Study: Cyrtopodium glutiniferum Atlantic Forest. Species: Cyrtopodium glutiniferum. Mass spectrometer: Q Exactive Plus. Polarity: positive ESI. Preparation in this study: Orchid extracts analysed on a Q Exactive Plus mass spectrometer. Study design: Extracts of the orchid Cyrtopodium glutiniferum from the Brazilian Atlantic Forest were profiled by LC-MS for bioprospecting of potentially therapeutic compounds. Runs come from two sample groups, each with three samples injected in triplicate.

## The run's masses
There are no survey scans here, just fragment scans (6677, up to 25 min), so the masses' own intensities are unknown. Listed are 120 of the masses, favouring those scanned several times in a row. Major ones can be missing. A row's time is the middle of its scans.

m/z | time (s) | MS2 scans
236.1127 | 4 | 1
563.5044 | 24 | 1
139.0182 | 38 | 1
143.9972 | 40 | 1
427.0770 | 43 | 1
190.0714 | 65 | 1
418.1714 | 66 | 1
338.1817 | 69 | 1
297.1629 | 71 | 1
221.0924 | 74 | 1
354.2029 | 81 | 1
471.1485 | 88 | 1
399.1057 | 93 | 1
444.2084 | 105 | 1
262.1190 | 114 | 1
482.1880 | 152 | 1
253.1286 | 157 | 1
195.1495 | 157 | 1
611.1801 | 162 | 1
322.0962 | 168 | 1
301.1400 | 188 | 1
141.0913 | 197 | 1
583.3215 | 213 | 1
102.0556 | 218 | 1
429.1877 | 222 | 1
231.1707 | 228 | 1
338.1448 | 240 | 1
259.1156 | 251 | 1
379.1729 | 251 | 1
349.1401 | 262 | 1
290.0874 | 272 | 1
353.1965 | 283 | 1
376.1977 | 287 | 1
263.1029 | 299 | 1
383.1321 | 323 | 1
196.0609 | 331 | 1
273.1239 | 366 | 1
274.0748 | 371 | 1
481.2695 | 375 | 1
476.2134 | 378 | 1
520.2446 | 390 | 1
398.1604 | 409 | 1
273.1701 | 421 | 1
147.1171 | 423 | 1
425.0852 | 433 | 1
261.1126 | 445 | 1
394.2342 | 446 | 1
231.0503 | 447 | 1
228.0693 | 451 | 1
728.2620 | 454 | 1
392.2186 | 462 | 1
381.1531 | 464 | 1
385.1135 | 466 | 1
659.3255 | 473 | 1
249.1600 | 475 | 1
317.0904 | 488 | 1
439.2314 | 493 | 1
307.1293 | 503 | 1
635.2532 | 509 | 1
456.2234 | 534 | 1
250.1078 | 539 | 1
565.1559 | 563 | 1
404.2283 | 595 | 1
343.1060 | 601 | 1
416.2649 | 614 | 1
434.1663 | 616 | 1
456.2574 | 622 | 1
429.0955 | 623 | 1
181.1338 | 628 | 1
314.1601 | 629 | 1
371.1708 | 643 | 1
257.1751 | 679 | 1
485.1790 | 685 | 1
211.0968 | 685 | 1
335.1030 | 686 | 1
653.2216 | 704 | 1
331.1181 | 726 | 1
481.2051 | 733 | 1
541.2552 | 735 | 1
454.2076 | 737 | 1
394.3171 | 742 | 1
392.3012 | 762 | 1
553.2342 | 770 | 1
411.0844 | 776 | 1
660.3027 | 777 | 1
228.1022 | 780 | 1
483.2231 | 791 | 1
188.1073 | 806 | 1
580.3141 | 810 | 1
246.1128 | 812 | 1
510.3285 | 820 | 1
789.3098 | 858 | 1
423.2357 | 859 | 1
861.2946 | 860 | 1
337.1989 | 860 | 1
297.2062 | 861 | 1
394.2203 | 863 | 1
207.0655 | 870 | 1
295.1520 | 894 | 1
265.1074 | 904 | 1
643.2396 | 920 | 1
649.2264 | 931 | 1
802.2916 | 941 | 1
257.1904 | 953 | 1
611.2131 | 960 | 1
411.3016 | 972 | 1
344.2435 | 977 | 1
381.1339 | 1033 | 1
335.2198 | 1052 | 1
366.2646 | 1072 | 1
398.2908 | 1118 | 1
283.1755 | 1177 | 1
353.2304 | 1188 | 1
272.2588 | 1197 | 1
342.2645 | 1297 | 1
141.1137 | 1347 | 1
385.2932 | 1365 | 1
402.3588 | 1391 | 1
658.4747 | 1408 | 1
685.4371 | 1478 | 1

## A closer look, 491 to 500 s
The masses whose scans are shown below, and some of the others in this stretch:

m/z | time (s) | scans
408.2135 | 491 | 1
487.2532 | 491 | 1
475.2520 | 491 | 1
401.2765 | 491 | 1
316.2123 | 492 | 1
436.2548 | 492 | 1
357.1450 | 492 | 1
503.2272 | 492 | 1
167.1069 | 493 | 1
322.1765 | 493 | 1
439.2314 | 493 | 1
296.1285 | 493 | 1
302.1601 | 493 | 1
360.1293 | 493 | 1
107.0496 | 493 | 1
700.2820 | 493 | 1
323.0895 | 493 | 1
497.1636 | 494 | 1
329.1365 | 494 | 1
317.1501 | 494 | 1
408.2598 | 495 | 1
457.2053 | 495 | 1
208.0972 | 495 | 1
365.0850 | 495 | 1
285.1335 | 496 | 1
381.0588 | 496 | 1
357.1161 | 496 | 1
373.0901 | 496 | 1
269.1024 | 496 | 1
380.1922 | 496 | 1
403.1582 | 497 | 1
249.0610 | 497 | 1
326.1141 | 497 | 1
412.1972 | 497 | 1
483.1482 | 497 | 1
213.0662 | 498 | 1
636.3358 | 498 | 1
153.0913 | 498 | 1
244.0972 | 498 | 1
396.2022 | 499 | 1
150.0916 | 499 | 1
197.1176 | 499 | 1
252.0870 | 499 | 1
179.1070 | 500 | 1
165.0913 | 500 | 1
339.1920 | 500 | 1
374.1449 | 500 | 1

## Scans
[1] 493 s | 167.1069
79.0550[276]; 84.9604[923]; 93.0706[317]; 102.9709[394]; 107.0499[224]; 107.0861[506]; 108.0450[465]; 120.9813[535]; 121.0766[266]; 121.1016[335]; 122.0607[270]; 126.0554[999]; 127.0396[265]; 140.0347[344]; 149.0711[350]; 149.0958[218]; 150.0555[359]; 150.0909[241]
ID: Ion C10H15O2+, likely [M+H]+ of C10H14O2; structure open. Some main peaks are unassigned, so the spectrum may be mixed.

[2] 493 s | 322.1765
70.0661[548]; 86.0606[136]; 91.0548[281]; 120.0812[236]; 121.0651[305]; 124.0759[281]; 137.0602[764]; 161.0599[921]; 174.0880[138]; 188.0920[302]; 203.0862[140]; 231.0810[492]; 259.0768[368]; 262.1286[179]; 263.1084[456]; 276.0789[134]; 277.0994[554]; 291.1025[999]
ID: Fragments with one fitting formula: 174.0880 C6H12N3O3+, 124.0759 C7H10NO+, 121.0651 C8H9O+, 120.0812 C8H10N+, 91.0548 C7H7+, 86.0606 C4H8NO+. Often a marker: 120.0812 (phenylalanine immonium), 91.0548 (benzyl or tropylium); isomers are possible.

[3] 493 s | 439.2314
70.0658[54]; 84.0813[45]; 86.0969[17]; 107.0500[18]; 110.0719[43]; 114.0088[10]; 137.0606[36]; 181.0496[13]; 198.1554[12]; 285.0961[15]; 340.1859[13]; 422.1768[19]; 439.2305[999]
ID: Fragments with one fitting formula: 137.0606 C8H9O2+, 110.0719 C5H8N3+, 107.0500 C7H7O+, 86.0969 C5H12N+, 84.0813 C5H10N+, 70.0658 C4H8N+. Often a marker: 110.0719 (histidine immonium), 86.0969 (leucine or isoleucine immonium), 84.0813 (lysine or pipecolate immonium); isomers are possible.

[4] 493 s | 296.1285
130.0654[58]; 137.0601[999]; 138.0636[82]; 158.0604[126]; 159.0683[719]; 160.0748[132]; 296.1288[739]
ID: Ion C18H18NO3+, likely [M+H]+ of C18H17NO3; structure open.
Fragment ions:
  m/z 130.0654 C9H8N+
  m/z 137.0601 C8H9O2+
  m/z 158.0604 C10H8NO+
  m/z 159.0683 C10H9NO+•
  m/z 296.1288 precursor

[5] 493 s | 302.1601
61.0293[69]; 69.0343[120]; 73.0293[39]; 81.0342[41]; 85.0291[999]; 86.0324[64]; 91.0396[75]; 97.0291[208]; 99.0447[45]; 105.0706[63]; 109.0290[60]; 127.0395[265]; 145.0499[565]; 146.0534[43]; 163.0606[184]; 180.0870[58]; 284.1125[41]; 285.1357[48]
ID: Level 2: Phenylethyl 2-Glucoside | C14H20O6 | [M+NH4]+ | OCC1OC(OCCc2ccccc2)C(O)C(O)C1O No standard was run, so an isomer is possible.
Fragment ions:
  m/z 61.0293 C2H5O2+
  m/z 69.0343 C4H5O+
  m/z 73.0293 C3H5O2+
  m/z 81.0342 C5H5O+
  m/z 85.0291 C4H5O2+
  m/z 91.0396 C3H7O3+
  m/z 97.0291 C5H5O2+
  m/z 99.0447 C5H7O2+
  m/z 105.0706 C8H9+
  m/z 109.0290 C6H5O2+
  m/z 127.0395 C6H7O3+
  m/z 145.0499 C6H9O4+
  m/z 163.0606 C6H11O5+
  m/z 180.0870 C6H14NO5+
  m/z 285.1357 C14H21O6+

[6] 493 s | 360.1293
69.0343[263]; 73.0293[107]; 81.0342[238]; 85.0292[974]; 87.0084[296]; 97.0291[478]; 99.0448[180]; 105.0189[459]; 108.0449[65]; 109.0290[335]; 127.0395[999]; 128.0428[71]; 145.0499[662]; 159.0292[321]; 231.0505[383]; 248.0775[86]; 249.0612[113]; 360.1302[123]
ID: The ion is C15H22NO9+.
Fragment ions:
  m/z 69.0343 C4H5O+
  m/z 73.0293 C3H5O2+
  m/z 81.0342 C5H5O+
  m/z 85.0292 C4H5O2+
  m/z 87.0084 C3H3O3+
  m/z 97.0291 C5H5O2+
  m/z 99.0448 C5H7O2+
  m/z 105.0189 C3H5O4+
  m/z 109.0290 C6H5O2+
  m/z 127.0395 C6H7O3+
  m/z 145.0499 C6H9O4+
  m/z 159.0292 C6H7O5+
  m/z 231.0505 C9H11O7+
  m/z 248.0775 C9H14NO7+
  m/z 249.0612 C9H13O8+
  m/z 360.1302 precursor

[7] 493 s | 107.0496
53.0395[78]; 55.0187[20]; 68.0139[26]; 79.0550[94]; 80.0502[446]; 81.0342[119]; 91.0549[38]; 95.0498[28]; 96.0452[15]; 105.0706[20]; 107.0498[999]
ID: The ion is C7H7O+. Possibly formed in the source.

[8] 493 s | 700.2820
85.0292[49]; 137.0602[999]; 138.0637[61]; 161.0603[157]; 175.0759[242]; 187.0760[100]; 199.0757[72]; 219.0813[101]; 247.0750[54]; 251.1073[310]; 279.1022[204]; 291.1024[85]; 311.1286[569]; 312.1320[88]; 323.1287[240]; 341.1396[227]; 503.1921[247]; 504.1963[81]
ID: Tentatively COc1cc(C2Oc3c(OC)cc(C=CCOC4OC(CO)C(O)C(O)C4O)cc3C2CO)ccc1OC1OC(CO)C(O)C(O)C1O or a related isomer (C32H42O16, [M+NH4]+).
Fragment ions:
  m/z 85.0292 C4H5O2+
  m/z 137.0602 C8H9O2+
  m/z 161.0603 C10H9O2+
  m/z 175.0759 C11H11O2+
  m/z 187.0760 C12H11O2+
  m/z 199.0757 C13H11O2+
  m/z 219.0813 C16H11O+
  m/z 251.1073 C17H15O2+
  m/z 279.1022 C18H15O3+
  m/z 291.1024 C19H15O3+
  m/z 311.1286 C19H19O4+
  m/z 323.1287 C20H19O4+
  m/z 341.1396 C20H21O5+

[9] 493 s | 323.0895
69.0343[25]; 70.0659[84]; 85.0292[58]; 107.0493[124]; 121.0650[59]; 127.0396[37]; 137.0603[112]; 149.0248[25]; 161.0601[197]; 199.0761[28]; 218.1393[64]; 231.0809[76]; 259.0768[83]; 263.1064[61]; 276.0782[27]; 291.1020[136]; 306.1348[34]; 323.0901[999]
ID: Comes out with scan 5, and together they fit one molecule, C14H20O6, as [M+NH4]+ there and [M+K]+ here. Without that clue: Fragments with one fitting formula: 127.0396 C6H7O3+, 121.0650 C8H9O+, 107.0493 C7H7O+, 85.0292 C4H5O2+, 70.0659 C4H8N+, 69.0343 C4H5O+. Often a marker: 70.0659 (proline immonium); isomers are possible.

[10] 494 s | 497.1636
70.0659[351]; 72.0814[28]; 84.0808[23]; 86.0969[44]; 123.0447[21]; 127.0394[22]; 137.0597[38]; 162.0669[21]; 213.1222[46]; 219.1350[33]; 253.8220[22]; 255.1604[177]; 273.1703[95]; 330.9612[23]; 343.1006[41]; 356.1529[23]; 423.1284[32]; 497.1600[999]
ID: Fragments with one fitting formula: 127.0394 C6H7O3+, 123.0447 C7H7O2+, 86.0969 C5H12N+, 84.0808 C5H10N+, 72.0814 C4H10N+, 70.0659 C4H8N+. Often a marker: 70.0659 (proline immonium); isomers are possible.

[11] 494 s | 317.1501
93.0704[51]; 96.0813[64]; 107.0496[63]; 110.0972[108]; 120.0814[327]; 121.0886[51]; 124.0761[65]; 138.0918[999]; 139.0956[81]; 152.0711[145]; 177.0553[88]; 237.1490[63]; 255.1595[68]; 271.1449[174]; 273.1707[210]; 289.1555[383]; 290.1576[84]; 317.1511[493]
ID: The ion is C17H21N2O4+.
Fragment ions:
  m/z 93.0704 C7H9+
  m/z 96.0813 C6H10N+
  m/z 107.0496 C7H7O+
  m/z 110.0972 C7H12N+
  m/z 120.0814 C8H10N+
  m/z 124.0761 C7H10NO+
  m/z 138.0918 C8H12NO+
  m/z 152.0711 C8H10NO2+
  m/z 177.0553 C10H9O3+
  m/z 271.1449 C16H19N2O2+
  m/z 289.1555 C16H21N2O3+
  m/z 317.1511 precursor

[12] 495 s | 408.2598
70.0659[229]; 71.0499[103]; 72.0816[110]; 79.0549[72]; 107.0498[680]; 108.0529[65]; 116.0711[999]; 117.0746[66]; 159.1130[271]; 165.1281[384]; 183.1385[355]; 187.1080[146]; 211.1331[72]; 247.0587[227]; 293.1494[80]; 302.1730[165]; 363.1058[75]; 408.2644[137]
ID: Ranked ion formulas (unconfirmed): C19H38NO8+ 0.63. Assuming C19H38NO8+: peaks explained: 211.1331 C12H19O3+, 183.1385 C11H19O2+, 165.1281 C11H17O+, 107.0498 C7H7O+, 79.0549 C6H7+, 71.0499 C4H7O+.

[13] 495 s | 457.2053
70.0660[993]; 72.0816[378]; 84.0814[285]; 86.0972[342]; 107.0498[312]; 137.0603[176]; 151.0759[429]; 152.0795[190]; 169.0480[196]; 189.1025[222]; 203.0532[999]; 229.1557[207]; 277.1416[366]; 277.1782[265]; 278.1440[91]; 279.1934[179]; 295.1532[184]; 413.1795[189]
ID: Precursor loses C6H10O5 to 295.1532, C6H12O6 to 277.1416. Fragments with one fitting formula: 107.0498 C7H7O+, 86.0972 C5H12N+, 84.0814 C5H10N+, 72.0816 C4H10N+, 70.0660 C4H8N+. Often a marker: 86.0972 (leucine or isoleucine immonium), 84.0814 (lysine or pipecolate immonium), 70.0660 (proline immonium); isomers are possible.

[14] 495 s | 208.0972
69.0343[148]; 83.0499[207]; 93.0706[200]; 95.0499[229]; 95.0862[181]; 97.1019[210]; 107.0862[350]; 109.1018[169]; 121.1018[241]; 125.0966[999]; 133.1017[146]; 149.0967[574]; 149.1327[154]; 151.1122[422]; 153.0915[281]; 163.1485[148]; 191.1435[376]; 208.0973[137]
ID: The ion is C11H14NO3+.
Fragment ions:
  m/z 69.0343 C4H5O+
  m/z 83.0499 C5H7O+
  m/z 93.0706 C7H9+
  m/z 95.0499 C6H7O+
  m/z 95.0862 C7H11+
  m/z 107.0862 C8H11+
  m/z 109.1018 C8H13+
  m/z 121.1018 C9H13+
  m/z 125.0966 C8H13O+
  m/z 133.1017 C10H13+
  m/z 149.0967 C10H13O+
  m/z 153.0915 C9H13O2+
  m/z 208.0973 precursor

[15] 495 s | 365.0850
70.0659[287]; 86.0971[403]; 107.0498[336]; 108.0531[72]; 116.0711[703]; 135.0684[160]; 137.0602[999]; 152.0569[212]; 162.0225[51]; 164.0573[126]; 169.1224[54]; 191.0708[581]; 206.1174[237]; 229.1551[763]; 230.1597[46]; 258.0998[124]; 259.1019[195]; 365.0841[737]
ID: Fragments with one fitting formula: 164.0573 C6H6N5O+, 116.0711 C5H10NO2+, 107.0498 C7H7O+, 86.0971 C5H12N+, 70.0659 C4H8N+. Often a marker: 86.0971 (leucine or isoleucine immonium), 70.0659 (proline immonium); isomers are possible.

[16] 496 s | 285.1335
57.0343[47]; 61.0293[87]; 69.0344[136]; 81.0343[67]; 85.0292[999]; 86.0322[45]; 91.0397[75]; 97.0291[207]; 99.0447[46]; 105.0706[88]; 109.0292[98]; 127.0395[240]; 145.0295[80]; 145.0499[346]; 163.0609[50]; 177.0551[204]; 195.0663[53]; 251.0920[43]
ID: Elutes with scan 5, and the two masses fit one molecule, C14H20O6, as [M+NH4]+ there and [M+H]+ here. Likely Phenylethyl 2-Glucoside, OCC1OC(OCCc2ccccc2)C(O)C(O)C1O or a close isomer (C14H20O6, [M+H]+).
Fragment ions:
  m/z 57.0343 C3H5O+
  m/z 61.0293 C2H5O2+
  m/z 69.0344 C4H5O+
  m/z 81.0343 C5H5O+
  m/z 85.0292 C4H5O2+
  m/z 91.0397 C3H7O3+
  m/z 97.0291 C5H5O2+
  m/z 99.0447 C5H7O2+
  m/z 105.0706 C8H9+
  m/z 109.0292 C6H5O2+
  m/z 127.0395 C6H7O3+
  m/z 145.0295 C9H5O2+
  m/z 145.0499 C6H9O4+
  m/z 163.0609 C6H11O5+
  m/z 195.0663 C10H11O4+
  m/z 251.0920 C13H15O5+

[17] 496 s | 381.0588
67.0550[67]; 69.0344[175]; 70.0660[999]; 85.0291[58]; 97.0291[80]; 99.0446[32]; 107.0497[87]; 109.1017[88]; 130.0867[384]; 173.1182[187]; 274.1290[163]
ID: Fragments with one fitting formula: 173.1182 C9H17O3+, 130.0867 C6H12NO2+, 109.1017 C8H13+, 107.0497 C7H7O+, 97.0291 C5H5O2+, 85.0291 C4H5O2+, 70.0660 C4H8N+, 69.0344 C4H5O+, 67.0550 C5H7+. Often a marker: 70.0660 (proline immonium); isomers are possible.

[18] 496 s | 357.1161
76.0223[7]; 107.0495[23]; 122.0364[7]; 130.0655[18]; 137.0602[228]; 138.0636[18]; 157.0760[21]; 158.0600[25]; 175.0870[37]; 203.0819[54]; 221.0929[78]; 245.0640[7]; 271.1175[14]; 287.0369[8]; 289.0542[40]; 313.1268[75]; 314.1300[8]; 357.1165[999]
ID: Ion C14H22NaO9+, likely [M+Na]+ of C14H22O9; structure open. Another ion of the same compound would help confirm this.
Fragment ions:
  m/z 107.0495 C7H7O+
  m/z 137.0602 C8H9O2+
  m/z 271.1175 C11H20NaO6+
  m/z 289.0542 C9H14NaO9+
  m/z 313.1268 C13H22NaO7+
  m/z 357.1165 precursor

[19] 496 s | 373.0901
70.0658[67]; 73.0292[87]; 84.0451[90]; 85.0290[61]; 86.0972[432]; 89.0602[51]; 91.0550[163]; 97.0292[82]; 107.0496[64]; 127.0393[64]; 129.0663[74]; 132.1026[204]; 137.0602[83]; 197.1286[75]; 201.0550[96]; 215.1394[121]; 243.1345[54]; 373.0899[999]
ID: Comes out with scan 18, and together they fit one molecule, C14H22O9, as [M+Na]+ there and [M+K]+ here. Going by this scan only: Fragments with one fitting formula: 132.1026 C6H14NO2+, 129.0663 C5H9N2O2+, 127.0393 C6H7O3+, 107.0496 C7H7O+, 97.0292 C5H5O2+, 91.0550 C7H7+, 89.0602 C4H9O2+, 86.0972 C5H12N+, 85.0290 C4H5O2+, 84.0451 C4H6NO+, 73.0292 C3H5O2+, 70.0658 C4H8N+. Often a marker: 91.0550 (benzyl or tropylium), 86.0972 (leucine or isoleucine immonium), 84.0451 (glutamate or glutamine fragment); isomers are possible.

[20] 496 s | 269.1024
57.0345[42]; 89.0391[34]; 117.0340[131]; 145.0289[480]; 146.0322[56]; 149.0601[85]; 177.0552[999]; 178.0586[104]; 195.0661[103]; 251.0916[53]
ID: Ion C13H17O6+, likely [M+H]+ of C13H16O6; structure open. Class: Cinnamic acids and derivatives.
Fragment ions:
  m/z 57.0345 C3H5O+
  m/z 117.0340 C8H5O+
  m/z 145.0289 C9H5O2+
  m/z 149.0601 C9H9O2+
  m/z 177.0552 C10H9O3+
  m/z 195.0661 C10H11O4+
Structure candidates for C13H16O6 [M+H]+, most likely first:
  COc1cc(C=CC(=O)O)ccc1OCC(O)CO 0.14
  none of these 0.86

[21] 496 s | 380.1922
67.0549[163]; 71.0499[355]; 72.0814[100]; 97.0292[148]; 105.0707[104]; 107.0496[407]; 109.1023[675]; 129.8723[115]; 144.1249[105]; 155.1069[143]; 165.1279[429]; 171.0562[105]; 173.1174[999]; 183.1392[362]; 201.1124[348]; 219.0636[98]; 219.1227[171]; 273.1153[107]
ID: Fragments with one fitting formula: 165.1279 C11H17O+, 144.1249 C5H14N5+, 109.1023 C8H13+, 107.0496 C7H7O+, 105.0707 C8H9+, 97.0292 C5H5O2+, 72.0814 C4H10N+, 71.0499 C4H7O+, 67.0549 C5H7+.

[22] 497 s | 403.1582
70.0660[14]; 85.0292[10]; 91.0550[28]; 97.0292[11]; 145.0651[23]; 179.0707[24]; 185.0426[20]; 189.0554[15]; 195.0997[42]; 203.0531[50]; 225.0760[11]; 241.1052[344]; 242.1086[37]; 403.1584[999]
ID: Ion C16H28NaO10+, likely [M+Na]+ of C16H28O10; structure open.
Fragment ions:
  m/z 91.0550 C7H7+
  m/z 145.0651 C10H9O+
  m/z 179.0707 C10H11O3+
  m/z 185.0426 C6H10NaO5+
  m/z 189.0554 C11H9O3+
  m/z 195.0997 C9H16NaO3+
  m/z 203.0531 C6H12NaO6+
  m/z 241.1052 C10H18NaO5+
  m/z 403.1584 precursor

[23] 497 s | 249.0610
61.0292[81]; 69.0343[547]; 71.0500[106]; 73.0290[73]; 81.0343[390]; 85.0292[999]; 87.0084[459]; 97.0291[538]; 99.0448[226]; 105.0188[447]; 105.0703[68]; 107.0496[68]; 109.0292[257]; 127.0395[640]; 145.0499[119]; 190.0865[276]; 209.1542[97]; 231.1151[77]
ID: The ion is C9H13O8+.
Fragment ions:
  m/z 61.0292 C2H5O2+
  m/z 69.0343 C4H5O+
  m/z 71.0500 C4H7O+
  m/z 73.0290 C3H5O2+
  m/z 81.0343 C5H5O+
  m/z 85.0292 C4H5O2+
  m/z 87.0084 C3H3O3+
  m/z 97.0291 C5H5O2+
  m/z 99.0448 C5H7O2+
  m/z 105.0188 C3H5O4+
  m/z 107.0496 C7H7O+
  m/z 109.0292 C6H5O2+
  m/z 127.0395 C6H7O3+
  m/z 145.0499 C6H9O4+
Structure candidates for C9H14O9 [M+H-H2O]+, most likely first:
  O=C(O)CC(=O)OCC1OC(O)C(O)C(O)C1O 0.32
  O=CC(O)C(O)C(O)C(O)COC(=O)CC(=O)O 0.04
  none of these 0.64

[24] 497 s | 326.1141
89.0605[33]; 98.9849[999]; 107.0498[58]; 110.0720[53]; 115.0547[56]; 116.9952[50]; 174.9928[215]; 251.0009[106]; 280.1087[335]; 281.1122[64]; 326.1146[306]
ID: Precursor loses CH2O2 to 280.1087. Fragments with one fitting formula: 115.0547 C9H7+, 110.0720 C5H8N3+, 107.0498 C7H7O+.

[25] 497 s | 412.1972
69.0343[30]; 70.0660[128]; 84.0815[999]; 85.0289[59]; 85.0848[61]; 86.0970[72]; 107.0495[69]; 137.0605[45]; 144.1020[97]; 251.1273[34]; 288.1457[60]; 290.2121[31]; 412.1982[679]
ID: Ion C20H30NO8+, likely [M+H]+ of C20H29NO8; structure open.
Fragment ions:
  m/z 70.0660 C4H8N+
  m/z 84.0815 C5H10N+
  m/z 85.0289 C4H5O2+
  m/z 86.0970 C5H12N+
  m/z 107.0495 C7H7O+
  m/z 137.0605 C8H9O2+
  m/z 144.1020 C7H14NO2+
  m/z 288.1457 C13H22NO6+
  m/z 412.1982 precursor

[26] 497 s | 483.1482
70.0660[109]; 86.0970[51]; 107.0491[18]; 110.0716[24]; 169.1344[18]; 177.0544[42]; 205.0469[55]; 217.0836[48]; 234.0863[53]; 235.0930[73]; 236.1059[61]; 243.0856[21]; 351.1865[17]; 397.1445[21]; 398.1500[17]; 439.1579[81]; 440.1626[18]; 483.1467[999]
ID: Fragments with one fitting formula: 169.1344 C9H17N2O+, 110.0716 C5H8N3+, 86.0970 C5H12N+, 70.0660 C4H8N+. Often a marker: 110.0716 (histidine immonium), 70.0660 (proline immonium); isomers are possible.

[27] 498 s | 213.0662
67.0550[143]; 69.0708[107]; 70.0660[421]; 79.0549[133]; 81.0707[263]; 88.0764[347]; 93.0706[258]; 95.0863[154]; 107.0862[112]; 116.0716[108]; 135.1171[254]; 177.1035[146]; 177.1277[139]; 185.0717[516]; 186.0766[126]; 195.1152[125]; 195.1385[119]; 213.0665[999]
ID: Ion formula probably C12H9N2O2+. A better scan would help confirm this.

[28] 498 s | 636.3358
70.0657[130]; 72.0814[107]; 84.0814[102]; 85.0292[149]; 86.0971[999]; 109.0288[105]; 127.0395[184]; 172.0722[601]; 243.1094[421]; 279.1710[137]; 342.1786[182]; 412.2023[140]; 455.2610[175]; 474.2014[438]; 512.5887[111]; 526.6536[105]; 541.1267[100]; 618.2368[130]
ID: Fragments with one fitting formula: 172.0722 C6H10N3O3+, 127.0395 C6H7O3+, 109.0288 C6H5O2+, 86.0971 C5H12N+, 85.0292 C4H5O2+, 84.0814 C5H10N+, 72.0814 C4H10N+, 70.0657 C4H8N+. Often a marker: 86.0971 (leucine or isoleucine immonium); isomers are possible.

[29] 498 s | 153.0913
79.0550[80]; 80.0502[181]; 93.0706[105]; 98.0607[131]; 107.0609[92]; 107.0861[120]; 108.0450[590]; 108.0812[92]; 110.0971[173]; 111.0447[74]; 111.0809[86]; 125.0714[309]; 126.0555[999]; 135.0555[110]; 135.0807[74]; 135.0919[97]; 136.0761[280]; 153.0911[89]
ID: Ion C9H13O2+, likely [M+H]+ of C9H12O2; structure open. Some main peaks are unassigned, so the spectrum may be mixed.

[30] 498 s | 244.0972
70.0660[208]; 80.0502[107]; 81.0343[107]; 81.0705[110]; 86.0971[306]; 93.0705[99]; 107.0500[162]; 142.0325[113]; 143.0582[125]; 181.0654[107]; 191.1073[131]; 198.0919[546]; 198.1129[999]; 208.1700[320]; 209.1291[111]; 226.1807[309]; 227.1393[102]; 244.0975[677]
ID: Ion formula probably C14H14NO3+.

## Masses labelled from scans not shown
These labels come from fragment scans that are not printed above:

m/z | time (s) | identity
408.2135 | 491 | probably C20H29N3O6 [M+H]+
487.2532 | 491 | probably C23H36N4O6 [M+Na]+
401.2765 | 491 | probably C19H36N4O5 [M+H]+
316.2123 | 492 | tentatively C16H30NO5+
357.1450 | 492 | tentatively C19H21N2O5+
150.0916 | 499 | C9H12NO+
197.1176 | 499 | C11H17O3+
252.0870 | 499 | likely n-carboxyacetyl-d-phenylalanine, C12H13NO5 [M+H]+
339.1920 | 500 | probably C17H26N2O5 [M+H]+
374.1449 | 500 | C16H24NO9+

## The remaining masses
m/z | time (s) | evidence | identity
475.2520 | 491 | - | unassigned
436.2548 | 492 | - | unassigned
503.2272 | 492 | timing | probably [M+K]+ of the molecule that gives 487.2532 (C23H36N4O6)
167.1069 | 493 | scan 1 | probably C10H14O2 [M+H]+ (the spectrum may be mixed)
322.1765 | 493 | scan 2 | unassigned
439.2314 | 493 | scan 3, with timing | probably [M+K]+ of the molecule that gives 401.2765 (C19H36N4O5)
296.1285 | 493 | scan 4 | probably C18H17NO3 [M+H]+
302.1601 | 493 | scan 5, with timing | probably [M+NH4]+ of the molecule that gives 285.1335 (likely Phenylethyl 2-Glucoside or an isomer)
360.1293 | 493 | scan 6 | C15H22NO9+
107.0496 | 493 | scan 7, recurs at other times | probably C7H7O+ (perhaps background, or a peak's tail)
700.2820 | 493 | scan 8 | tentatively COc1cc(C2Oc3c(OC)cc(C=CCOC4OC(CO)C(O)C(O)C4O)cc3C2CO)ccc1OC1OC(CO)C(O)C(O)C1O or an isomer, C32H42O16 [M+NH4]+
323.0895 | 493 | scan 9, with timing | probably [M+K]+ of the molecule that gives 285.1335 (likely Phenylethyl 2-Glucoside or an isomer)
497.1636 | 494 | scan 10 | unassigned
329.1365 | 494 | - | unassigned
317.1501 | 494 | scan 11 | C17H21N2O4+
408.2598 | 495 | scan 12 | unassigned
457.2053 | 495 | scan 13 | unassigned
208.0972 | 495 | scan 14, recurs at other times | C11H14NO3+ (perhaps background, or a peak's tail)
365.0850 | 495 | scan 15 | unassigned
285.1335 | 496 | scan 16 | likely Phenylethyl 2-Glucoside or an isomer, C14H20O6 [M+H]+
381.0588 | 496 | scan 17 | unassigned
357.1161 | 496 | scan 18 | probably C14H22O9 [M+Na]+
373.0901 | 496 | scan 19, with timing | probably [M+K]+ of the molecule that gives 357.1161 (C14H22O9)
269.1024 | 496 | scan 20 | probably C13H16O6 [M+H]+
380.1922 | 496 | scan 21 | unassigned
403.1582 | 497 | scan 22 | probably C16H28O10 [M+Na]+
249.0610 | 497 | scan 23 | C9H13O8+
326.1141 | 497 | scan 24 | unassigned
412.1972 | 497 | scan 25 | probably C20H29NO8 [M+H]+
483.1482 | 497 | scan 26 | unassigned
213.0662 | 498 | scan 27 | tentatively C12H9N2O2+
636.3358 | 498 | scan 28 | unassigned
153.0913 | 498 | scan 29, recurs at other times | probably C9H12O2 [M+H]+ (the spectrum may be mixed) (perhaps background, or a peak's tail)
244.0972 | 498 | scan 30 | tentatively C14H14NO3+
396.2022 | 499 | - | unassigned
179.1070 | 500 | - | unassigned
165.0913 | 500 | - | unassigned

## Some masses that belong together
- At 491 s, 2 masses probably come from one molecule, C23H36N4O6: 487.2532 [M+Na]+ and 503.2272 [M+K]+.
- At 491 s, 2 masses probably come from one molecule, C19H36N4O5: 401.2765 [M+H]+ and 439.2314 [M+K]+.
- At 496 s, 3 masses probably come from one molecule, likely Phenylethyl 2-Glucoside or an isomer (C14H20O6): 285.1335 [M+H]+, 302.1601 [M+NH4]+ and 323.0895 [M+K]+.
- At 496 s, 2 masses probably come from one molecule, C14H22O9: 357.1161 [M+Na]+ and 373.0901 [M+K]+.